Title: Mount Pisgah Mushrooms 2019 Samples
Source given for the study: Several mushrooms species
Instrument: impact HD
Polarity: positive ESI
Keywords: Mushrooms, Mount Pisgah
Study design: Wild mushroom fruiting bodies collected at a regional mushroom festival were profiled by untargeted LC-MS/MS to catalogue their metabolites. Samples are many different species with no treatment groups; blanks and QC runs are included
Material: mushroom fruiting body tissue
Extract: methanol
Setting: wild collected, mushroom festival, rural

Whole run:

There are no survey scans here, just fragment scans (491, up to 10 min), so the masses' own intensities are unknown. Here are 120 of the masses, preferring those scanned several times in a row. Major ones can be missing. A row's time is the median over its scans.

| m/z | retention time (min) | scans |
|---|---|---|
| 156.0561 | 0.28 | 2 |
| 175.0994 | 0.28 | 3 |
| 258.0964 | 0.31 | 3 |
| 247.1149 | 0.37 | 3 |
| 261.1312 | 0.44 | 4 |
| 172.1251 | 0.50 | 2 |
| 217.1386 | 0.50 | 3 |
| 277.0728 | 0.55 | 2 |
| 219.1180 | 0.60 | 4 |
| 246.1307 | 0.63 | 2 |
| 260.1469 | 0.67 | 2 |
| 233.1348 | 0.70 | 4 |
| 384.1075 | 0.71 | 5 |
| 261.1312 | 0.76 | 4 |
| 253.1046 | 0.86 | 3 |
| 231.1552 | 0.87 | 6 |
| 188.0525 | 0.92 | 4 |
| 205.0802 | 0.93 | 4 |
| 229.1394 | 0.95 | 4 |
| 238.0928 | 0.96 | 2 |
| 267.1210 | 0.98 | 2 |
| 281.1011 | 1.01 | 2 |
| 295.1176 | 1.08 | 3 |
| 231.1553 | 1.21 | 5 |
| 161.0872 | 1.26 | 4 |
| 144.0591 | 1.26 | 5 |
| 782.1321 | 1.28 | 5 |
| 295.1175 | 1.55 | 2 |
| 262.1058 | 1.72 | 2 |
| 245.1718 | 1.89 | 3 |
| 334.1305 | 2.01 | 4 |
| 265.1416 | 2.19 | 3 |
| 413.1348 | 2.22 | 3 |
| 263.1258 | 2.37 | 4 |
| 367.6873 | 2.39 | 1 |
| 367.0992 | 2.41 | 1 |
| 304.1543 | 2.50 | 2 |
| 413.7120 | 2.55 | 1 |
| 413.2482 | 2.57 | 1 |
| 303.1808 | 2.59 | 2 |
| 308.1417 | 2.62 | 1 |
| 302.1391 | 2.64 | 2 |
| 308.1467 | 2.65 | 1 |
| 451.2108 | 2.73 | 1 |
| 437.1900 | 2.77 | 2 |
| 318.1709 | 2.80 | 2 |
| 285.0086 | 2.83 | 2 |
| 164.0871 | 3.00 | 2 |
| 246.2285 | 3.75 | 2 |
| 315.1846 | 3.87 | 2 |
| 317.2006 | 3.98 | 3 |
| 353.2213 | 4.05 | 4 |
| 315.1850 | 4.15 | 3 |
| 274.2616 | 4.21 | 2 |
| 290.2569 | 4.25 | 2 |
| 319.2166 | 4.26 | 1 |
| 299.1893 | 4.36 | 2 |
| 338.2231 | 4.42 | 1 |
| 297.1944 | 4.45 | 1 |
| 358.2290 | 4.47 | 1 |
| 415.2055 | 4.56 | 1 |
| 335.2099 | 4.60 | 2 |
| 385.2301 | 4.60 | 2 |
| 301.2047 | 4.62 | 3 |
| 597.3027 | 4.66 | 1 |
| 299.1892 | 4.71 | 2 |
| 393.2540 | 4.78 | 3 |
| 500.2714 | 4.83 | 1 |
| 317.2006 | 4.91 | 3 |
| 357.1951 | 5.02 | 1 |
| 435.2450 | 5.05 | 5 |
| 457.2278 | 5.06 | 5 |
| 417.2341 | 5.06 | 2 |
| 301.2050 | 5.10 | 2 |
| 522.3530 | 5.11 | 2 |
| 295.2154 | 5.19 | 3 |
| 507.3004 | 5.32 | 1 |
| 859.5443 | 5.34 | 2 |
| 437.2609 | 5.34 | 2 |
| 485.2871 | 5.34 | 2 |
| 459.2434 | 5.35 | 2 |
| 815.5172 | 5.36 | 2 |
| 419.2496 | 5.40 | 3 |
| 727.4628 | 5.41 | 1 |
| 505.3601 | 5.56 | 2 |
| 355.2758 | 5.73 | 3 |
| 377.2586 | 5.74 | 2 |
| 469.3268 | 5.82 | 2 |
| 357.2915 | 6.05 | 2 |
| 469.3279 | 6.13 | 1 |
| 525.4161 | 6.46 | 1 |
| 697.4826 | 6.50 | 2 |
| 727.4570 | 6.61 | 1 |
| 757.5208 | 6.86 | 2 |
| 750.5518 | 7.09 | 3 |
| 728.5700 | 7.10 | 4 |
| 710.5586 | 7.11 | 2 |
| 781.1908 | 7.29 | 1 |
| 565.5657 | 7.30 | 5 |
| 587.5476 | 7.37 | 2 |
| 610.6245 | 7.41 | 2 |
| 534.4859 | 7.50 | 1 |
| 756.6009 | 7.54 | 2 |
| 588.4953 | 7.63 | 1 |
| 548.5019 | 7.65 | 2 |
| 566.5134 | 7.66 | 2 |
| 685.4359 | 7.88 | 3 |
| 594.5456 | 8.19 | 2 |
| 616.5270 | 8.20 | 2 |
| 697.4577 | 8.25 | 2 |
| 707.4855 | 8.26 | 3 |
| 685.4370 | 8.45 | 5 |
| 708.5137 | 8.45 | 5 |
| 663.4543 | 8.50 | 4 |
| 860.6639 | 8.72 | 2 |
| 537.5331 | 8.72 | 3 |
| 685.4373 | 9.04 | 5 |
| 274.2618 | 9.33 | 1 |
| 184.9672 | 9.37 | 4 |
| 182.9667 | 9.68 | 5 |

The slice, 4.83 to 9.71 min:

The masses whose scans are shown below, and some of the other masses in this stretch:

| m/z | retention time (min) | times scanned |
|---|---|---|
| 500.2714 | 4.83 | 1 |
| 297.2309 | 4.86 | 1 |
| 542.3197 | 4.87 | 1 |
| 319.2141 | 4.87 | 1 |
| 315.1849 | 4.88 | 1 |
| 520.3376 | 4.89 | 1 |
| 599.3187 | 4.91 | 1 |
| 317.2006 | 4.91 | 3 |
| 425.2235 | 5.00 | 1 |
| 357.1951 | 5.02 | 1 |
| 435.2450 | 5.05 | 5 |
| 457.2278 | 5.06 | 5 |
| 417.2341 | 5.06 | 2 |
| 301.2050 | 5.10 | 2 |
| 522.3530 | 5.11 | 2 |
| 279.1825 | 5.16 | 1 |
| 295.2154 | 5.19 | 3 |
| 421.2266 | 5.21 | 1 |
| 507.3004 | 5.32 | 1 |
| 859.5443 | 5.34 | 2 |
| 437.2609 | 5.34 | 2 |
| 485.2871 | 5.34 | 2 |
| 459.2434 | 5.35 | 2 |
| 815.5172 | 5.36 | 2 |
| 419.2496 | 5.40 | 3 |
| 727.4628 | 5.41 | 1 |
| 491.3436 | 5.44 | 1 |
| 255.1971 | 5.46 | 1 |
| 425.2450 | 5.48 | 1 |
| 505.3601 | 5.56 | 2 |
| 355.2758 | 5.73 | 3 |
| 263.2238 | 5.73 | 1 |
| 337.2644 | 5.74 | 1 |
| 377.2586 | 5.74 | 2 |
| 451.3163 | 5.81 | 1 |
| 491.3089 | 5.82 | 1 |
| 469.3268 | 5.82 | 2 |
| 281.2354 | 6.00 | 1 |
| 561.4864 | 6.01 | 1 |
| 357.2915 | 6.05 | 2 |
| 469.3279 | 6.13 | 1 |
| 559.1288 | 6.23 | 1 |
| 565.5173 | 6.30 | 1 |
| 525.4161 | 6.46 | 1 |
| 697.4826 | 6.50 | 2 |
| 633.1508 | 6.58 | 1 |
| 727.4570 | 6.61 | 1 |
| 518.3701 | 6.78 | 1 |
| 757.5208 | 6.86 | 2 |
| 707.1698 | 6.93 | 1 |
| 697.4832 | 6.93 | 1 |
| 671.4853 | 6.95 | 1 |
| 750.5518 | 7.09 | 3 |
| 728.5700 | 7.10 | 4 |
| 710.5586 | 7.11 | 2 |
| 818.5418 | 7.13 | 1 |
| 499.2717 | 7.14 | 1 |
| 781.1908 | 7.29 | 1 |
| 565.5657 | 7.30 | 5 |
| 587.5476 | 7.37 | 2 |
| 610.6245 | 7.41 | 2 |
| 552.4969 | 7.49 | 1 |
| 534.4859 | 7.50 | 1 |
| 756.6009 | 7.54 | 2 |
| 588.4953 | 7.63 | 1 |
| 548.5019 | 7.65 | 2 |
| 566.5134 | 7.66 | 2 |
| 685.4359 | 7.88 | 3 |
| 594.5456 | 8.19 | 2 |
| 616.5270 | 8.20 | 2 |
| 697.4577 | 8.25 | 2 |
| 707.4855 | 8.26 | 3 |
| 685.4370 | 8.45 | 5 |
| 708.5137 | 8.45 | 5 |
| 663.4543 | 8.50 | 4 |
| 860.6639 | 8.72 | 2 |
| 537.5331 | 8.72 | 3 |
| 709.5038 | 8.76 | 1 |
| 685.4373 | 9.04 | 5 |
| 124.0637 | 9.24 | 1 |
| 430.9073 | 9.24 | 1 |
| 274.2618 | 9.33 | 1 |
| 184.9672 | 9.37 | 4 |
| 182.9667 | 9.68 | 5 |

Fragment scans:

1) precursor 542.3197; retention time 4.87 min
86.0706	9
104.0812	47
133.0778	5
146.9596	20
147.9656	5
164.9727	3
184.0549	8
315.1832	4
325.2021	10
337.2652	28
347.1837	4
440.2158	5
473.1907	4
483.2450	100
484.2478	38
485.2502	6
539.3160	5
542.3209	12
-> Neutral losses: C3H9N to 483.2450. By mass alone: 104.0812 C3H10N3O+, 86.0706 C3H8N3+.

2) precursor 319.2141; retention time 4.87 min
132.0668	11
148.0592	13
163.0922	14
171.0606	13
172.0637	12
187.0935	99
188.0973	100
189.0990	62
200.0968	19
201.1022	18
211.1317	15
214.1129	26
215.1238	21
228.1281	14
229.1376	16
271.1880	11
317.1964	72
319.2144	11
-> Unassigned.

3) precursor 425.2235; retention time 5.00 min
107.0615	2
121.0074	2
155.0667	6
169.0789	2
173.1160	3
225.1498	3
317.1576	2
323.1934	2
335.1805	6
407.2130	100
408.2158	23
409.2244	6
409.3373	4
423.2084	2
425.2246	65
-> Best ion formula, uncertain: C28H29N2O2+. This ion alone may not settle the call.
Assigned peaks:
  335.1805: C26H23+ (loss of C2H6N2O2)
  407.2130: C28H27N2O+ (loss of H2O)
  425.2246: precursor

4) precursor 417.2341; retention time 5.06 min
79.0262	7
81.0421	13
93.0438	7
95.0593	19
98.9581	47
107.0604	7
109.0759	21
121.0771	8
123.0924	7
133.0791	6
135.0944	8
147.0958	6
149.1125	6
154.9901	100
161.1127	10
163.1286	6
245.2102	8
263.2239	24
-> By mass alone: 123.0924 C7H11N2+, 109.0759 C6H9N2+, 107.0604 C6H7N2+.

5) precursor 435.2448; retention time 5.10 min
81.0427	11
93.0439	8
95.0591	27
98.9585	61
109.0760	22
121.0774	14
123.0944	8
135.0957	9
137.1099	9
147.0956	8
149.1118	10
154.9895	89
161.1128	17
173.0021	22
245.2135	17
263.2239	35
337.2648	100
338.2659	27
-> By mass alone: 109.0760 C6H9N2+, 93.0439 C5H5N2+.

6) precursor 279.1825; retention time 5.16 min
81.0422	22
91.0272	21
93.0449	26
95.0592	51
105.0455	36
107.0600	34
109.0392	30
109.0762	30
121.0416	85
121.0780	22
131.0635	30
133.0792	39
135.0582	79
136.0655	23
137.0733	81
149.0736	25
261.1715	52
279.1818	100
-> Neutral losses: H2O to 261.1715. By mass alone: 109.0762 C6H9N2+, 109.0392 C5H5N2O+, 107.0600 C6H7N2+, 93.0449 C5H5N2+.

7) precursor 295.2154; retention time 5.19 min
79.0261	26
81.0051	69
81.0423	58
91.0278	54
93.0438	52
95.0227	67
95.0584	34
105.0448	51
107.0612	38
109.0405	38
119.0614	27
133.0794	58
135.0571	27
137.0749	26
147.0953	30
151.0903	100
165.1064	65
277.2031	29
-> Neutral losses: H2O to 277.2031. By mass alone: 105.0448 C6H5N2+.

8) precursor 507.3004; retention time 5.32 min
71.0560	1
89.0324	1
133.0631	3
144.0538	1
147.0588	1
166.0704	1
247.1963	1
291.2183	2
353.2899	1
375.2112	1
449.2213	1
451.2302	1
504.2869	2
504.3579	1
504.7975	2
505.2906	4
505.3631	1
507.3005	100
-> No annotation.

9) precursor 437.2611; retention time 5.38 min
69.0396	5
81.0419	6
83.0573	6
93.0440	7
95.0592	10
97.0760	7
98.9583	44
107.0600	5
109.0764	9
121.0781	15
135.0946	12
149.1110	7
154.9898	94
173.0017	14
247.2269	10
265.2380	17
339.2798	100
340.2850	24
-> By mass alone: 109.0764 C6H9N2+, 107.0600 C6H7N2+, 97.0760 C5H9N2+, 93.0440 C5H5N2+.

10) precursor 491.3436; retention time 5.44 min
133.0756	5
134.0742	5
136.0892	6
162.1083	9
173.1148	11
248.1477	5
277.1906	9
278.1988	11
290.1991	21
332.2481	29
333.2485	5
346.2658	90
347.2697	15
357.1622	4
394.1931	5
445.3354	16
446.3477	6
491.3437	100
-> Neutral losses: CH2O2 to 445.3354. By mass alone: 133.0756 C8H9N2+.

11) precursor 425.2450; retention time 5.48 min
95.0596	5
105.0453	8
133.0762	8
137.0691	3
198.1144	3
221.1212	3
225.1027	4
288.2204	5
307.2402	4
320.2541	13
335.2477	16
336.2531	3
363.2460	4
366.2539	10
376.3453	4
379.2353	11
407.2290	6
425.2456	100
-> Best ion formula, uncertain: C25H33N2O4+. This scan alone may not settle the call.

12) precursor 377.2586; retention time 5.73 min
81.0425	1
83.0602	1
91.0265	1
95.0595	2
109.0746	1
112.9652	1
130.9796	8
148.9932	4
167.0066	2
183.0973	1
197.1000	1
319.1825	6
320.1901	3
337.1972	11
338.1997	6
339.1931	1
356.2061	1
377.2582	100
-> By mass alone: 95.0595 C5H7N2+, 83.0602 C4H7N2+.

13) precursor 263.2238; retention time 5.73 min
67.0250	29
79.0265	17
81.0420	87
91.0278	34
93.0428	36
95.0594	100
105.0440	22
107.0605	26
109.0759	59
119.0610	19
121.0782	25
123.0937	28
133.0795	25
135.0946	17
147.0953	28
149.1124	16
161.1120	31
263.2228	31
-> Best ion formula, uncertain: C14H31O4+. May be an in-source fragment. Much of the strong signal is not assigned to this ion.

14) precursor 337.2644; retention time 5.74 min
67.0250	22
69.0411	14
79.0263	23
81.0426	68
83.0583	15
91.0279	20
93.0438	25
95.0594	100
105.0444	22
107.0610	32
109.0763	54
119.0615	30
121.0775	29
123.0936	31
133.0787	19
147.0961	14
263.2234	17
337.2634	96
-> Best ion formula, uncertain: C21H38OP+. May be an in-source fragment. Much of the strong signal is not assigned to this ion.

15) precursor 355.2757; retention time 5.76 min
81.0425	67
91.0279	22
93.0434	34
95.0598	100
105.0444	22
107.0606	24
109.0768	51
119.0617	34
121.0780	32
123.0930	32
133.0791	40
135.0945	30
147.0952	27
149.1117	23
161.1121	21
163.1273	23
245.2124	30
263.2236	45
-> By mass alone: 109.0768 C6H9N2+, 107.0606 C6H7N2+, 105.0444 C6H5N2+, 95.0598 C5H7N2+.

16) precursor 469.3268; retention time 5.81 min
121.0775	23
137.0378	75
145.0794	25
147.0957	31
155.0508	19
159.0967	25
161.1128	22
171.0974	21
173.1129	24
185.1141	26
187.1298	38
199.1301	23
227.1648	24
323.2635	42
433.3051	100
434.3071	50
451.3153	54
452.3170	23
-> Neutral losses: H2O to 451.3153, 2 H2O to 433.3051.

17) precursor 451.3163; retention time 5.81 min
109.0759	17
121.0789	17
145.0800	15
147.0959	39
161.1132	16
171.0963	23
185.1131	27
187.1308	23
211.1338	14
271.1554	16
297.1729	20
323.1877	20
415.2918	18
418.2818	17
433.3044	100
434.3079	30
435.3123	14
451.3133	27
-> Neutral losses: H2O to 433.3044. By mass alone: 109.0759 C6H9N2+.

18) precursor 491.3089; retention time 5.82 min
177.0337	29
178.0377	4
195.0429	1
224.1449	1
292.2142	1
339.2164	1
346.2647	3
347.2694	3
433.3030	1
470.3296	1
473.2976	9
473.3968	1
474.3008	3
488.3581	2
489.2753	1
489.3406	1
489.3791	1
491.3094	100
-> Neutral losses: H2O to 473.2976. Tentative formulas, best first: C25H44N2NaO6+ 0.11.

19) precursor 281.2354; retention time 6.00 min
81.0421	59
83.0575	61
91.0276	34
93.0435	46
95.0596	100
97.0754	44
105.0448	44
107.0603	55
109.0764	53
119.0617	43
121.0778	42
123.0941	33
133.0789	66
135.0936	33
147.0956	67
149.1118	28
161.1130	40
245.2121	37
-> By mass alone: 109.0764 C6H9N2+, 107.0603 C6H7N2+.

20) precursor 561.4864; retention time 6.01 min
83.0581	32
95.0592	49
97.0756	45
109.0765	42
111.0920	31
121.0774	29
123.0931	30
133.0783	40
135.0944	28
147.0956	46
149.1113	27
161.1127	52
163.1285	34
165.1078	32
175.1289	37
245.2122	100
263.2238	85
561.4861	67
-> By mass alone: 111.0920 C6H11N2+, 109.0765 C6H9N2+, 97.0756 C5H9N2+.

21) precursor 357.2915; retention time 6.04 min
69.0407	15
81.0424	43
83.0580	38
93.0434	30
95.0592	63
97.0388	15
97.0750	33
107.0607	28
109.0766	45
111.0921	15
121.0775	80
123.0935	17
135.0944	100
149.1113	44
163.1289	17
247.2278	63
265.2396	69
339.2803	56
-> Neutral losses: H2O to 339.2803. By mass alone: 111.0921 C6H11N2+, 109.0766 C6H9N2+, 107.0607 C6H7N2+, 97.0388 C4H5N2O+.

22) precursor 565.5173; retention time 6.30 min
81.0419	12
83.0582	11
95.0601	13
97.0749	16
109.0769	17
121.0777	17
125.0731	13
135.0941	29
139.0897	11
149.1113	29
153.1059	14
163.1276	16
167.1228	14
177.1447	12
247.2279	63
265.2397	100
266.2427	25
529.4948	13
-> Neutral losses: 2 H2O to 529.4948. By mass alone: 109.0769 C6H9N2+, 95.0601 C5H7N2+.

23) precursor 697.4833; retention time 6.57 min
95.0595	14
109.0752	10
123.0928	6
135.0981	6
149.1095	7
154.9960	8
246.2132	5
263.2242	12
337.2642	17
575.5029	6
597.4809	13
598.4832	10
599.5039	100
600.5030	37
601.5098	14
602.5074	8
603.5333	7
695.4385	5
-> Likely the lipid PA 36:4 (C39H69O8P, [M+H]+). This scan alone may not settle the call.
Assigned peaks:
  575.5029: C37H67O4+
  599.5039: C39H67O4+ (loss of H3PO4)

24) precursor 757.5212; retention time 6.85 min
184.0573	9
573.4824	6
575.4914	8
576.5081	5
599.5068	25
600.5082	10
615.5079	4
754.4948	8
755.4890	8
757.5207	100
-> Best ion formula, uncertain: C41H75NO9P+. What was isolated is the M+1 isotope of that ion.

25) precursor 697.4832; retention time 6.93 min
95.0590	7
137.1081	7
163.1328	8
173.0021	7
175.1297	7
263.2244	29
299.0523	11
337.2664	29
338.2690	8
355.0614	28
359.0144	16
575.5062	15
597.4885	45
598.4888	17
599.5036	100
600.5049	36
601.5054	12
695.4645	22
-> Likely formula C39H69O8P ([M+H]+, ion C39H70O8P+). Likely class: Glycerophospholipids.
Assigned peaks:
  163.1328: C8H19O3+
  575.5062: C37H67O4+
  597.4885: C39H65O4+
  599.5036: C39H67O4+ (loss of H3PO4)

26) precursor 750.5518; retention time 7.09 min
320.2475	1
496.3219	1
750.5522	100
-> Likely formula C41H77NO9 ([M+Na]+, ion C41H77NNaO9+). Likely class: Sphingolipids.
Assigned peaks:
  496.3219: C25H47NNaO7+
  750.5522: precursor

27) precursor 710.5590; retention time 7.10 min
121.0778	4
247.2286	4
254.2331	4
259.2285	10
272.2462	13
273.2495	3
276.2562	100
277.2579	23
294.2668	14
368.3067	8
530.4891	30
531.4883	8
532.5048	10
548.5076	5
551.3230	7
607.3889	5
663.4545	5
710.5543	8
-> Best ion formula, uncertain: C41H76NO8+. This scan alone may not settle the call. Much of the strong signal is not assigned to this ion.

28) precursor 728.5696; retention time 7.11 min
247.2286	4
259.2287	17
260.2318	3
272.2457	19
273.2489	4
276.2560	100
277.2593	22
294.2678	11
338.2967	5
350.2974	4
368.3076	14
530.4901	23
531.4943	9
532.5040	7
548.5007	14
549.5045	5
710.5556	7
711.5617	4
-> Comes out with scan 26, and together they fit one molecule, C41H77NO9, as [M+Na]+ there and [M+H]+ here. That would make the ion C41H78NO9+.

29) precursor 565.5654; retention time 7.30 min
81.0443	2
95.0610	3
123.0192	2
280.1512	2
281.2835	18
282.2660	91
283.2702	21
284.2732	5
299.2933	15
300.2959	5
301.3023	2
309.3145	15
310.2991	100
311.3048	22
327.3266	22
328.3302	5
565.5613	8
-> Tentative formulas, best first: C36H73N2O2+ 0.19.

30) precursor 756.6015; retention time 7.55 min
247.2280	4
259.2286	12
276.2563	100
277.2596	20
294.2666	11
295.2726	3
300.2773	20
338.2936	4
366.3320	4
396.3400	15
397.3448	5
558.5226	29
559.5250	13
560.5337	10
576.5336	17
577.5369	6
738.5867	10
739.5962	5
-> Best ion formula, uncertain: C43H82NO9+. This scan alone may not settle the call. Much of the strong signal is not assigned to this ion.

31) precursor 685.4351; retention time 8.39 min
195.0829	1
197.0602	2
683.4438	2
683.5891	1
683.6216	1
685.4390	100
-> Best ion formula, uncertain: C42H63NaO4P+. This ion alone may not settle the call.

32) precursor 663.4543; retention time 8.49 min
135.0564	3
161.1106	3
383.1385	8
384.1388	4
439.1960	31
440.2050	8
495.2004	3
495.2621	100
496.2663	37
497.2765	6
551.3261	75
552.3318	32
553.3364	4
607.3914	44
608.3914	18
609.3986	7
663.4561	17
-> Best ion formula, uncertain: C42H64O4P+. This ion alone may not settle the call.

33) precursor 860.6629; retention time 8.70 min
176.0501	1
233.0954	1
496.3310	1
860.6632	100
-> A weak lead: HexCer 43:3;O3, C49H91NO9, [M+Na]+. This ion alone may not settle the call.
Assigned peaks:
  233.0954: C17H13O+
  860.6632: precursor

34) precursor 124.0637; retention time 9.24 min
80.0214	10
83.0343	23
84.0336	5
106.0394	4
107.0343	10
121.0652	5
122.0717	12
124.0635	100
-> Unassigned.

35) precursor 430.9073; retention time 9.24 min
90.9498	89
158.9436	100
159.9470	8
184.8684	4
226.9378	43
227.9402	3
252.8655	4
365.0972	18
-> Reads as inorganic or metal-containing ion.

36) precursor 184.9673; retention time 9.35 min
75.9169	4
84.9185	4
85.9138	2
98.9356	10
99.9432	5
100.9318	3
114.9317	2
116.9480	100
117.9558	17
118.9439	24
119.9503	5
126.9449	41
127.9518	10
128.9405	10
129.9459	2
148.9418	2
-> Reads as inorganic or metal-containing ion.

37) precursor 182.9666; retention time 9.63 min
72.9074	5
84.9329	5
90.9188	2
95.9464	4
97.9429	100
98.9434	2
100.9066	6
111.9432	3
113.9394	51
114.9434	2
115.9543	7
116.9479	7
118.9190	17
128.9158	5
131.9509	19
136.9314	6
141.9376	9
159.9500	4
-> Reads as inorganic or metal-containing ion.

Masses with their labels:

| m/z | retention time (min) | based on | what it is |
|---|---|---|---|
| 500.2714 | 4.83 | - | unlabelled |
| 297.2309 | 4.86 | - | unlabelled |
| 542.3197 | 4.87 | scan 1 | unlabelled |
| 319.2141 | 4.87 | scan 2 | unlabelled |
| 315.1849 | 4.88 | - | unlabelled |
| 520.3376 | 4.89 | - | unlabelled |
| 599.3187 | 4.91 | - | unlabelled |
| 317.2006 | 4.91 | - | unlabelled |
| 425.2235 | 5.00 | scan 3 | tentatively C28H29N2O2+ |
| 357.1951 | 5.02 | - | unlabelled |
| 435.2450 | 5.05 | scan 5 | unlabelled |
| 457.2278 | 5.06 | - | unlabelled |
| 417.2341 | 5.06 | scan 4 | unlabelled |
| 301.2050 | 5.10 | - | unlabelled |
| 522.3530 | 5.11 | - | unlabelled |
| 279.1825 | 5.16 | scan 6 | unlabelled |
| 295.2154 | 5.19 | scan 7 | unlabelled |
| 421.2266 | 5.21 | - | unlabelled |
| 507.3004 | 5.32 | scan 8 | unlabelled |
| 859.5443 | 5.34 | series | likely an ethoxylated polymer, one of a series with steps of C2H4O |
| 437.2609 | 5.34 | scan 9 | unlabelled |
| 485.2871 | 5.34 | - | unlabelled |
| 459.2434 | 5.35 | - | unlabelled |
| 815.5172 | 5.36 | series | likely an ethoxylated polymer, one of a series with steps of C2H4O |
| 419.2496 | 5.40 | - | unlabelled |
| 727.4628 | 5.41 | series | likely an ethoxylated polymer, one of a series with steps of C2H4O |
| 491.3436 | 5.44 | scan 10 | unlabelled |
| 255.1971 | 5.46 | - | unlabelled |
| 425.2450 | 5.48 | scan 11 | tentatively C25H33N2O4+ |
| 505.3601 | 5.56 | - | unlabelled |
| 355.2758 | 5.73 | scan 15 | unlabelled |
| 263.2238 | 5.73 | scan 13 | tentatively C14H31O4+ (the spectrum may be mixed) |
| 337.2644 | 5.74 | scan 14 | tentatively C21H38OP+ (the spectrum may be mixed) |
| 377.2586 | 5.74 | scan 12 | unlabelled |
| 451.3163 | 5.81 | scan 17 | unlabelled |
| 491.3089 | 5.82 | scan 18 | unlabelled |
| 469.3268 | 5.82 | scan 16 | unlabelled |
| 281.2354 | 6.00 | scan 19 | unlabelled |
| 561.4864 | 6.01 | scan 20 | unlabelled |
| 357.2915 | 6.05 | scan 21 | unlabelled |
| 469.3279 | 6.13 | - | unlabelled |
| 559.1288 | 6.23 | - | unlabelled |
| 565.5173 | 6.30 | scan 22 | unlabelled |
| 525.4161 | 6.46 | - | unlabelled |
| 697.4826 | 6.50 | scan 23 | likely PA 36:4, C39H69O8P [M+H]+ |
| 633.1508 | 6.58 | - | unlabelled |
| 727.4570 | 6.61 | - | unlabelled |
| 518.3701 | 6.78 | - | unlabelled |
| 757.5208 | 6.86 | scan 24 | perhaps an isotope peak of C41H75NO9P+ |
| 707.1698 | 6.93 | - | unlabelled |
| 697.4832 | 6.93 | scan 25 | probably C39H69O8P [M+H]+ |
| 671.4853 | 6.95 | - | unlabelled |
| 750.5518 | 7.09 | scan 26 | probably C41H77NO9 [M+Na]+ |
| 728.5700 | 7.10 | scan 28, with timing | probably [M+H]+ of the molecule that gives 750.5518 (C41H77NO9) |
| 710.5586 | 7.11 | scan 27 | tentatively C41H76NO8+ (the spectrum may be mixed) |
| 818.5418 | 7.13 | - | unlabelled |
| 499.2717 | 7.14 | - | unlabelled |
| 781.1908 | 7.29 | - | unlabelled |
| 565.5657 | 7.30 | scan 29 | unlabelled |
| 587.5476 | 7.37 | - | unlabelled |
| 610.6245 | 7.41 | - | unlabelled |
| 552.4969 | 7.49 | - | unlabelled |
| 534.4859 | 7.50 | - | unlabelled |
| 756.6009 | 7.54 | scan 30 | tentatively C43H82NO9+ (the spectrum may be mixed) |
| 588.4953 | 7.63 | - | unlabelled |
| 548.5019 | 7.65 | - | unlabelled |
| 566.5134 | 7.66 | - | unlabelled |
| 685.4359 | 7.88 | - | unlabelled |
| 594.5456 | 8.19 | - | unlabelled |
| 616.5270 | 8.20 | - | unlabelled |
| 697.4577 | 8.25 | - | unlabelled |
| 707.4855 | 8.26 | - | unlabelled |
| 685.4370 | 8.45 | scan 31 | tentatively C42H63NaO4P+ |
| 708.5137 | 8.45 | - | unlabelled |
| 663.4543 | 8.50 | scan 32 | tentatively C42H64O4P+ |
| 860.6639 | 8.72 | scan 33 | tentatively HexCer 43:3;O3, C49H91NO9 [M+Na]+ |
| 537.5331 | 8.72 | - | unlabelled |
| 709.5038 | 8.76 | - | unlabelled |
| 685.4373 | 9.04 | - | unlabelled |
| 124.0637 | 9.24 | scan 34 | unlabelled |
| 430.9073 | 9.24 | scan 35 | probably an inorganic or metal-containing ion |
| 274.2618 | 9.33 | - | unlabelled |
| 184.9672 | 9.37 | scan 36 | probably an inorganic or metal-containing ion |
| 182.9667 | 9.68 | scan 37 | probably an inorganic or metal-containing ion |

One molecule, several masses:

- At 7.09 min, 2 masses probably come from one molecule, C41H77NO9: 750.5518 [M+Na]+ and 728.5700 [M+H]+.